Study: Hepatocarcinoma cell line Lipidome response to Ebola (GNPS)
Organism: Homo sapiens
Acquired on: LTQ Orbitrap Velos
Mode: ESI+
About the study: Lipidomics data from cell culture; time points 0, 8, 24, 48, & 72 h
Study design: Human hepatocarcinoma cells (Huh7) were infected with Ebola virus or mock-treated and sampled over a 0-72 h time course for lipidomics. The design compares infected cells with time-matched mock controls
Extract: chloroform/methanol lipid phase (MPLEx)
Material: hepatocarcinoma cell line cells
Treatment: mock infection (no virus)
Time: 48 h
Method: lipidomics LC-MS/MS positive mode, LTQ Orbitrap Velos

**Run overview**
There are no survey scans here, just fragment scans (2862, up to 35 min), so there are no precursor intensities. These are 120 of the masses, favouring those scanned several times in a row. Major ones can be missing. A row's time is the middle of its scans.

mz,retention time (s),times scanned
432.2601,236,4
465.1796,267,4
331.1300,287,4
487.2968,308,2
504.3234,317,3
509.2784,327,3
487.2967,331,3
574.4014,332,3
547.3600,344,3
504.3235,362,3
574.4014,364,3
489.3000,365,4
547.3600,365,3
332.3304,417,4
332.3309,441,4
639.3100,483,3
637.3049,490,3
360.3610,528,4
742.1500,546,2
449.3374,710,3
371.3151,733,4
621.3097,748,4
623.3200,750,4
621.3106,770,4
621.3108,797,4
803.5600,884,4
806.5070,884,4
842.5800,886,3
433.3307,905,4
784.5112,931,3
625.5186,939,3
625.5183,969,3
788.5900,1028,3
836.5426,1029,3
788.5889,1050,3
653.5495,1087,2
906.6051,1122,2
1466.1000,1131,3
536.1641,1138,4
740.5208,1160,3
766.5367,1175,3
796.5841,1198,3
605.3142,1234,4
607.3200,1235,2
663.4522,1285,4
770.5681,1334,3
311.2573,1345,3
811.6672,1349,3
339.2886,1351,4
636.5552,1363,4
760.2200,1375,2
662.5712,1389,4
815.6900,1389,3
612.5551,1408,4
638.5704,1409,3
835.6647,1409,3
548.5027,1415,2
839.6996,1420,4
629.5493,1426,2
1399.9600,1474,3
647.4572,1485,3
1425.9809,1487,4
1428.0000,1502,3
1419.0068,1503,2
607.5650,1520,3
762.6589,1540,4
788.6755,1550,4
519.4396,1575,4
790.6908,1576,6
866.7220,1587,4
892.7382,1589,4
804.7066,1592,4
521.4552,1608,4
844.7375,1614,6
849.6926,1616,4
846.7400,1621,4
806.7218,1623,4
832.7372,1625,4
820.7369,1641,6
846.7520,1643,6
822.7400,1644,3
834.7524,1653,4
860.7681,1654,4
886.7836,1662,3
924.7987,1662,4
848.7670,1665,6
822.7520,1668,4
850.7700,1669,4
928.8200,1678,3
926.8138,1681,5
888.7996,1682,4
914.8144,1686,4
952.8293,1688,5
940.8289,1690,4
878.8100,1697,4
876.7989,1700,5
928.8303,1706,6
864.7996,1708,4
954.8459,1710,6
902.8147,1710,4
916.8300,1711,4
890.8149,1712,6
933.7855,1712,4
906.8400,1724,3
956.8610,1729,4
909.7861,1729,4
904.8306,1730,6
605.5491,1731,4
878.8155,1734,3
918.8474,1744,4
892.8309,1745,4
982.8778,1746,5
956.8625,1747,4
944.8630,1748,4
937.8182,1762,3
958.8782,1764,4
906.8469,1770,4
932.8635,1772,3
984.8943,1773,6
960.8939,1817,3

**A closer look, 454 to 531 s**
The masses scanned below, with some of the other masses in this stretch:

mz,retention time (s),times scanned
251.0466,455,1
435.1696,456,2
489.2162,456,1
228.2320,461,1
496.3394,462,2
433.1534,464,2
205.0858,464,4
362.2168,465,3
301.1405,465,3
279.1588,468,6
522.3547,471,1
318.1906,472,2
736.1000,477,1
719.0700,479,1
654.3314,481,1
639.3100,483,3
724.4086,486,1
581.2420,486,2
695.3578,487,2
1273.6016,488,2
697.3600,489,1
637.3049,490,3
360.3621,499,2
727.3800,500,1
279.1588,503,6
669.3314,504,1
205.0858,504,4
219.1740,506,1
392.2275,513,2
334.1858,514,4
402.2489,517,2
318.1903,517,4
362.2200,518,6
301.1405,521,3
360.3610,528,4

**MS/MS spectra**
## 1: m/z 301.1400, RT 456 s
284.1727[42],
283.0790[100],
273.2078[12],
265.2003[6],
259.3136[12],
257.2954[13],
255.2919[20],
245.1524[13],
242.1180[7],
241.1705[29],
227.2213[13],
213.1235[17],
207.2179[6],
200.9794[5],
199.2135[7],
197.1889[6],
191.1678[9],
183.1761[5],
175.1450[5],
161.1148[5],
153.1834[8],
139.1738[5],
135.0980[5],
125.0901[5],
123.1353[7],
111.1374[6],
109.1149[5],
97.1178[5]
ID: Ion formula C16H22NaO4+; adduct and structure open. This ion alone may not settle the call. Some main peaks are unassigned, so the spectrum may be mixed.

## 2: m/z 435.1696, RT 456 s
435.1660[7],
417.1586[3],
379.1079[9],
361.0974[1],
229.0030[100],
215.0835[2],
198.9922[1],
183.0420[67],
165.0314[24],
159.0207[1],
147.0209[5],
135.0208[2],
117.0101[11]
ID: Ion C19H33O7P2+, likely [M+H]+ of C19H32O7P2; structure open.
Annotated peaks: 147.0209 C5H8O3P+; 165.0314 C5H10O4P+; 229.0030 C5H11O6P2+; 379.1079 C15H25O7P2+ loss of C4H8; 435.1660 precursor
Possible structures for C19H32O7P2 [M+H]+ (probability): 20% CC(C)(C)c1ccc(OP2OCC(CO)(COP(O)O)CO2)c(C(C)(C)C)c1 (in silico); 80% other

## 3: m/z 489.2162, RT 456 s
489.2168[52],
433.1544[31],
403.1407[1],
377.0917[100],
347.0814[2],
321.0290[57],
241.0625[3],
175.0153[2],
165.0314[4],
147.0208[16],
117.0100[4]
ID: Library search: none. Ranked ion formulas (unconfirmed): C23H39O7P2+, score 0.32. Mass differences fit C4H8 to 433.1544.

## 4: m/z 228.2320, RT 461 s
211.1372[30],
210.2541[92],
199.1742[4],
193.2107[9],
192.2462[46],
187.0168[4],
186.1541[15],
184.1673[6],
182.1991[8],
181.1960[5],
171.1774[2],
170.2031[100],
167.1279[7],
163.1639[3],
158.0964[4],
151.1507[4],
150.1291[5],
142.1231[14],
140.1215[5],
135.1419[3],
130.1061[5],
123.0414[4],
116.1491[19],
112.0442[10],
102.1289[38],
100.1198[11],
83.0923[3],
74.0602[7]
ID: Tentative composition C14H30NO+. Some main peaks are unassigned, so the spectrum may be mixed.

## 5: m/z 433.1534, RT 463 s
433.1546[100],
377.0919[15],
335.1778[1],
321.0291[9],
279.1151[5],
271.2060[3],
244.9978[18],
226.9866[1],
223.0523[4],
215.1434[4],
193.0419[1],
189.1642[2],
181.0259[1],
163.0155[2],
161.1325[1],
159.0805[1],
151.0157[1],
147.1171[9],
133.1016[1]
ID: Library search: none. Ranked ion formulas (unconfirmed): C24H27NaO4P+, score 0.12. Mass differences fit C4H8 to 377.0919. Fragments with one fitting formula: 161.1325 C12H17+, 147.1171 C11H15+.

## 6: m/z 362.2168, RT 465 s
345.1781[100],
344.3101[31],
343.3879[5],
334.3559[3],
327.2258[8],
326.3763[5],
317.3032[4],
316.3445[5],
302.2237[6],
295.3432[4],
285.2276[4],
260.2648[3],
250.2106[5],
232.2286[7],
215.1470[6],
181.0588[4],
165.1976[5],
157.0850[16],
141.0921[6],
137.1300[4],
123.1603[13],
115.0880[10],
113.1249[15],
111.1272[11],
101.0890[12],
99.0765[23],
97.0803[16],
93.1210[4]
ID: Ion formula C17H32NO7+; adduct and structure open. A better scan would help confirm this. Some main peaks are unassigned, so the spectrum may be mixed.

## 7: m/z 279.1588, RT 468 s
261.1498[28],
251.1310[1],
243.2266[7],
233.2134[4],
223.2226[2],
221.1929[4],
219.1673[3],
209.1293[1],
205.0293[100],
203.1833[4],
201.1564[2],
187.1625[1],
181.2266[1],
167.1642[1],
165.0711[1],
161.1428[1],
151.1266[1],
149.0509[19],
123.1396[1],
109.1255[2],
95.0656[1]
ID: Ion formula C16H23O4+; adduct and structure open. A better scan would help confirm this. Some main peaks are unassigned, so the spectrum may be mixed.

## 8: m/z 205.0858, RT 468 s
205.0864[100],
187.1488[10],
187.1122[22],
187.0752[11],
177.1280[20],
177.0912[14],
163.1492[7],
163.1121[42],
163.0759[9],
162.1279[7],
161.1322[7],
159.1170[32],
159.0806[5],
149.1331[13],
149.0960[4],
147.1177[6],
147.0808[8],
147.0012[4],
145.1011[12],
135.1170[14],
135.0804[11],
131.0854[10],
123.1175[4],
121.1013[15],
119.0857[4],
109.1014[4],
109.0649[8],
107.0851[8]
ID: Tentative composition C12H13O3+. A better scan would help confirm this.

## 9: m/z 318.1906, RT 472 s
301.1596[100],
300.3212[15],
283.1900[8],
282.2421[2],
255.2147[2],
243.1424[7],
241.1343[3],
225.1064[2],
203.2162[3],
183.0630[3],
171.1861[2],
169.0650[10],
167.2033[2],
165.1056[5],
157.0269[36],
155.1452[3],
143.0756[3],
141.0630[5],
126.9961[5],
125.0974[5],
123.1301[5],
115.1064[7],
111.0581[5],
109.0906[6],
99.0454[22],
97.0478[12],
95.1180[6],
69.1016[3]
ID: Ion formula C15H28NO6+; adduct and structure open. A better scan would help confirm this.

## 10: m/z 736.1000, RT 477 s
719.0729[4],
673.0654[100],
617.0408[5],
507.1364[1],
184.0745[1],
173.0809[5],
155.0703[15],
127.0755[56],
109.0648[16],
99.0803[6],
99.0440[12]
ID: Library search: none. Ranked ion formulas (unconfirmed): C30H26NO21+, score 0.20. Fragments with one fitting formula: 155.0703 C8H11O3+, 127.0755 C7H11O2+, 109.0648 C7H9O+, 99.0803 C6H11O+, 99.0440 C5H7O2+.

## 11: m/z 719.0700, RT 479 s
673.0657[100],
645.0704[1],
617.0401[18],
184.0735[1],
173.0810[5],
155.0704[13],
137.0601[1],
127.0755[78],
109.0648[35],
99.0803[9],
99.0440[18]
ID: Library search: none. Ranked ion formulas (unconfirmed): C30H23O21+, score 0.74; C28H24NaO21+, score 0.10. The first would be C30H22O21 as [M+H]+. Assuming C30H23O21+: assigned ions: 673.0657 C29H21O19+, 617.0401 C26H17O18+, 155.0704 C8H11O3+, 127.0755 C7H11O2+, 109.0648 C7H9O+, 99.0803 C6H11O+, 99.0440 C5H7O2+. Mass differences fit CH2O2 to 673.0657.

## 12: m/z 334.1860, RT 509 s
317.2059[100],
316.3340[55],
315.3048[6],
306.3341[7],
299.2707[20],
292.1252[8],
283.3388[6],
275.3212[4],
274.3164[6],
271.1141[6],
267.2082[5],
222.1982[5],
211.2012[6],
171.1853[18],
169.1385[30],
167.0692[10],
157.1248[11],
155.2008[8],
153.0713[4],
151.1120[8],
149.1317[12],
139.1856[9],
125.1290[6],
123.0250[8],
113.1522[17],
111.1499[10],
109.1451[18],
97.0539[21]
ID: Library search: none. Formula: undetermined. Fragments with one fitting formula: 171.1853 C10H23N2+, 151.1120 C10H15O+.

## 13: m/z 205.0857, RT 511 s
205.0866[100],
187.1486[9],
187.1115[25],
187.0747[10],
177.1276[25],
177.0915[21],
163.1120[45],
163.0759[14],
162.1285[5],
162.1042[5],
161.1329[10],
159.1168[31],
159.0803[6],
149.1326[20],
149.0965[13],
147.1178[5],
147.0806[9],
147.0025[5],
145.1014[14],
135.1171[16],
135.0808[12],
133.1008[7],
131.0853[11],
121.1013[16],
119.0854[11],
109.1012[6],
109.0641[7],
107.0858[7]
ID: Tentative composition C12H13O3+. A better scan would help confirm this.

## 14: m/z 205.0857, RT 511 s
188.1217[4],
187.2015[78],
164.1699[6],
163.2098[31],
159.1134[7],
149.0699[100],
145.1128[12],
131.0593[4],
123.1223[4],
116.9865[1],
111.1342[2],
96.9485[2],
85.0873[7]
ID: Tentative composition C12H13O3+. A better scan would help confirm this. Some main peaks are unassigned, so the spectrum may be mixed.

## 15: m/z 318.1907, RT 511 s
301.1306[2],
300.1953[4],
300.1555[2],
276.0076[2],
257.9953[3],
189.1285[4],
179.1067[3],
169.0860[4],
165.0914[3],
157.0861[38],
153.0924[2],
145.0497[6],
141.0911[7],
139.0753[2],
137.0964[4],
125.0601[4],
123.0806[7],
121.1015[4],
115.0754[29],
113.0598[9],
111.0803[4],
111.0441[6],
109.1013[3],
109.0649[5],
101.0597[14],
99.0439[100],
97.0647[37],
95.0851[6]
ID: Ion C15H28NO6+, likely [M+NH4]+ of C15H24O6; structure open.
Annotated peaks: 95.0851 C7H11+; 97.0647 C6H9O+; 99.0439 C5H7O2+; 101.0597 C5H9O2+; 109.0649 C7H9O+; 111.0441 C6H7O2+; 113.0598 C6H9O2+; 115.0754 C6H11O2+; 121.1015 C9H13+; 123.0806 C8H11O+; 137.0964 C9H13O+; 141.0911 C8H13O2+; 145.0497 C6H9O4+; 157.0861 C8H13O3+
Possible structures for C15H24O6 [M+NH4]+ (probability): 11% CC=COC1C(C2COC(C)(C)O2)OC2OC(C)(C)OC21; 89% other

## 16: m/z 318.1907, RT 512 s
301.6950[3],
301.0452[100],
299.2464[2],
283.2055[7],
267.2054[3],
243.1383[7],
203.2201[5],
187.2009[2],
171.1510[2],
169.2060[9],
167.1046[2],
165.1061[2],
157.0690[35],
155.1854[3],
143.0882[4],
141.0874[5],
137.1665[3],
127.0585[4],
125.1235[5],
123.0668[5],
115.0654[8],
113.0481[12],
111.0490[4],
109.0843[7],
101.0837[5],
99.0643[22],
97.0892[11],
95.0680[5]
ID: Ion formula C15H28NO6+; adduct and structure open. A better scan would help confirm this. Some main peaks are unassigned, so the spectrum may be mixed.

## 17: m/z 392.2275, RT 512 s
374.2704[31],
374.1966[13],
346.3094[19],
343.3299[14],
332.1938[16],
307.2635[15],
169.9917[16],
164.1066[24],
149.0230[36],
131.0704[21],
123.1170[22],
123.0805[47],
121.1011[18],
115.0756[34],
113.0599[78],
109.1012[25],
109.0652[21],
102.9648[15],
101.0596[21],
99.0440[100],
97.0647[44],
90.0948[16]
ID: Tentative composition C18H34NO8+.
Annotated peaks: 97.0647 C6H9O+; 99.0440 C5H7O2+; 101.0596 C5H9O2+; 109.0652 C7H9O+; 109.1012 C8H13+; 113.0599 C6H9O2+; 115.0756 C6H11O2+; 121.1011 C9H13+; 123.0805 C8H11O+; 123.1170 C9H15+; 131.0704 C6H11O3+; 149.0230 C8H5O3+; 164.1066 C10H14NO+

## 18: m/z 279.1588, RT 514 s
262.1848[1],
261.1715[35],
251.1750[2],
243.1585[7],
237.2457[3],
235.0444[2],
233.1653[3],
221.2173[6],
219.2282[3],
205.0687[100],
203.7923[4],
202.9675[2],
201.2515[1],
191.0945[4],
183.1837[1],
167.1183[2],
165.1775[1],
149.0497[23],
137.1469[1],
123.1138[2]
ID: Ion formula C16H23O4+; adduct and structure open. A better scan would help confirm this. Some main peaks are unassigned, so the spectrum may be mixed.

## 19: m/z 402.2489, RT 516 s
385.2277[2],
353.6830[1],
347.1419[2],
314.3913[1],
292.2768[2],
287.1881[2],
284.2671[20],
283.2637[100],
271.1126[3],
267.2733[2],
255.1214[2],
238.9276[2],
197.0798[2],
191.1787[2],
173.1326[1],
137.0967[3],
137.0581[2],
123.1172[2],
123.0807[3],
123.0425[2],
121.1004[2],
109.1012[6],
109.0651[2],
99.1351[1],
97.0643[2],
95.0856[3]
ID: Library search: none. Ranked ion formulas (unconfirmed): C20H36NO7+, score 0.31. Fragments with one fitting formula: 109.1012 C8H13+.

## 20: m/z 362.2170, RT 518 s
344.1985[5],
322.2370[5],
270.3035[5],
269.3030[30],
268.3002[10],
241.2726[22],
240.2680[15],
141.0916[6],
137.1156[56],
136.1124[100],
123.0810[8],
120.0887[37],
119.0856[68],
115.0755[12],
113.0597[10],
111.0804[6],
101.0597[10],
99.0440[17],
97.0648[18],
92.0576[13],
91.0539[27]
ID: Tentative composition C17H32NO7+. The call may need more than this one scan.
Annotated peaks: 91.0539 C7H7+; 97.0648 C6H9O+; 99.0440 C5H7O2+; 101.0597 C5H9O2+; 111.0804 C7H11O+; 113.0597 C6H9O2+; 115.0755 C6H11O2+; 119.0856 C9H11+; 123.0810 C8H11O+; 136.1124 C9H14N+; 141.0916 C8H13O2+

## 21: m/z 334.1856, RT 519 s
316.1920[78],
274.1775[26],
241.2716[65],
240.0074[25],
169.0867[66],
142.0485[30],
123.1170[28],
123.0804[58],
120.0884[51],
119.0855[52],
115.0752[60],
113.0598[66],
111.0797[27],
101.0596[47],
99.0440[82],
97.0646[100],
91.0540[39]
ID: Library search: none. Formula: undetermined. Fragments with one fitting formula: 169.0867 C9H13O3+, 123.1170 C9H15+, 123.0804 C8H11O+, 119.0855 C9H11+, 115.0752 C6H11O2+, 113.0598 C6H9O2+, 101.0596 C5H9O2+, 99.0440 C5H7O2+, 91.0540 C7H7+. Commonly read as 91.0540 (benzyl or tropylium), though other structures fit.

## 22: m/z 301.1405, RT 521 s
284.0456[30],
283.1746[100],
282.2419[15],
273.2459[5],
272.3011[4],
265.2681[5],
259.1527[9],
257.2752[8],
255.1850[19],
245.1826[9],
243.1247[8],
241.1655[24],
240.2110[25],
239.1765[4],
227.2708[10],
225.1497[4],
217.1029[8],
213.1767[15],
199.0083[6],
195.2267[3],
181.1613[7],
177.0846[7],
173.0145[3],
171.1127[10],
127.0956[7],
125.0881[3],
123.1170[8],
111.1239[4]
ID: Ion formula C16H22NaO4+; adduct and structure open. This ion alone may not settle the call. Some main peaks are unassigned, so the spectrum may be mixed.

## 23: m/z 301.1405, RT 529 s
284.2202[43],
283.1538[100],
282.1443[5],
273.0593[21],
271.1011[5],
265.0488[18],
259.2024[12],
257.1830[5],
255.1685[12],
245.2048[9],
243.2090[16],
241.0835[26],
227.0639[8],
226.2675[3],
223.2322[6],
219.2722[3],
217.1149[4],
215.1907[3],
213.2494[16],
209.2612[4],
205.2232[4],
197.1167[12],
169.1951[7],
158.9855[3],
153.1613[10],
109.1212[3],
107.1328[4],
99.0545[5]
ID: Tentative composition C16H22NaO4+. Some main peaks are unassigned, so the spectrum may be mixed.

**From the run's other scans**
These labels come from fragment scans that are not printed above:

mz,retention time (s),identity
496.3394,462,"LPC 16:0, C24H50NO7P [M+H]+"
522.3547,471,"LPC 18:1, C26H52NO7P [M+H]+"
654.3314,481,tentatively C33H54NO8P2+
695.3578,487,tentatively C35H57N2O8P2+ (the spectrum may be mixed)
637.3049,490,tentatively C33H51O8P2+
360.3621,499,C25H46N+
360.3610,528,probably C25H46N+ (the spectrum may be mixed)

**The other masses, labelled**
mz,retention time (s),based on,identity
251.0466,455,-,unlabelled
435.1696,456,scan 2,probably C19H32O7P2 [M+H]+
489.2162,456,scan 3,unlabelled
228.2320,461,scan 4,tentatively C14H30NO+ (the spectrum may be mixed)
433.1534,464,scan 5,unlabelled
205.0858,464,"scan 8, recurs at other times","tentatively C12H13O3+ (perhaps background, or a peak's tail)"
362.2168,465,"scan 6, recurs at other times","probably C17H32NO7+ (the spectrum may be mixed) (perhaps background, or a peak's tail)"
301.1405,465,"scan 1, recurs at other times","probably C16H22NaO4+ (the spectrum may be mixed) (perhaps background, or a peak's tail)"
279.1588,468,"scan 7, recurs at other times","probably C16H23O4+ (the spectrum may be mixed) (perhaps background, or a peak's tail)"
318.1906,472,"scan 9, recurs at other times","probably C15H28NO6+ (perhaps background, or a peak's tail)"
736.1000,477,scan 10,unlabelled
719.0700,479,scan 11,unlabelled
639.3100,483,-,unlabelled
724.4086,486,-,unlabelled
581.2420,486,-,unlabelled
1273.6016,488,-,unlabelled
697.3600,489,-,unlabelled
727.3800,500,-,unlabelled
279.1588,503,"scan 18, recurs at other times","probably C16H23O4+ (the spectrum may be mixed) (perhaps background, or a peak's tail)"
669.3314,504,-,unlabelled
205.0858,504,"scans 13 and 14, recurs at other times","tentatively C12H13O3+ (perhaps background, or a peak's tail)"
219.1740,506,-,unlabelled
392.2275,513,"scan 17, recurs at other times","tentatively C18H34NO8+ (perhaps background, or a peak's tail)"
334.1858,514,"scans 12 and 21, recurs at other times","unlabelled (perhaps background, or a peak's tail)"
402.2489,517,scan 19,unlabelled
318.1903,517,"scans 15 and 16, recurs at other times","probably C15H24O6 [M+NH4]+ (perhaps background, or a peak's tail)"
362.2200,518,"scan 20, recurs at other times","tentatively C17H32NO7+ (perhaps background, or a peak's tail)"
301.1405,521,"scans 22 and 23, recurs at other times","probably C16H22NaO4+ (the spectrum may be mixed) (perhaps background, or a peak's tail)"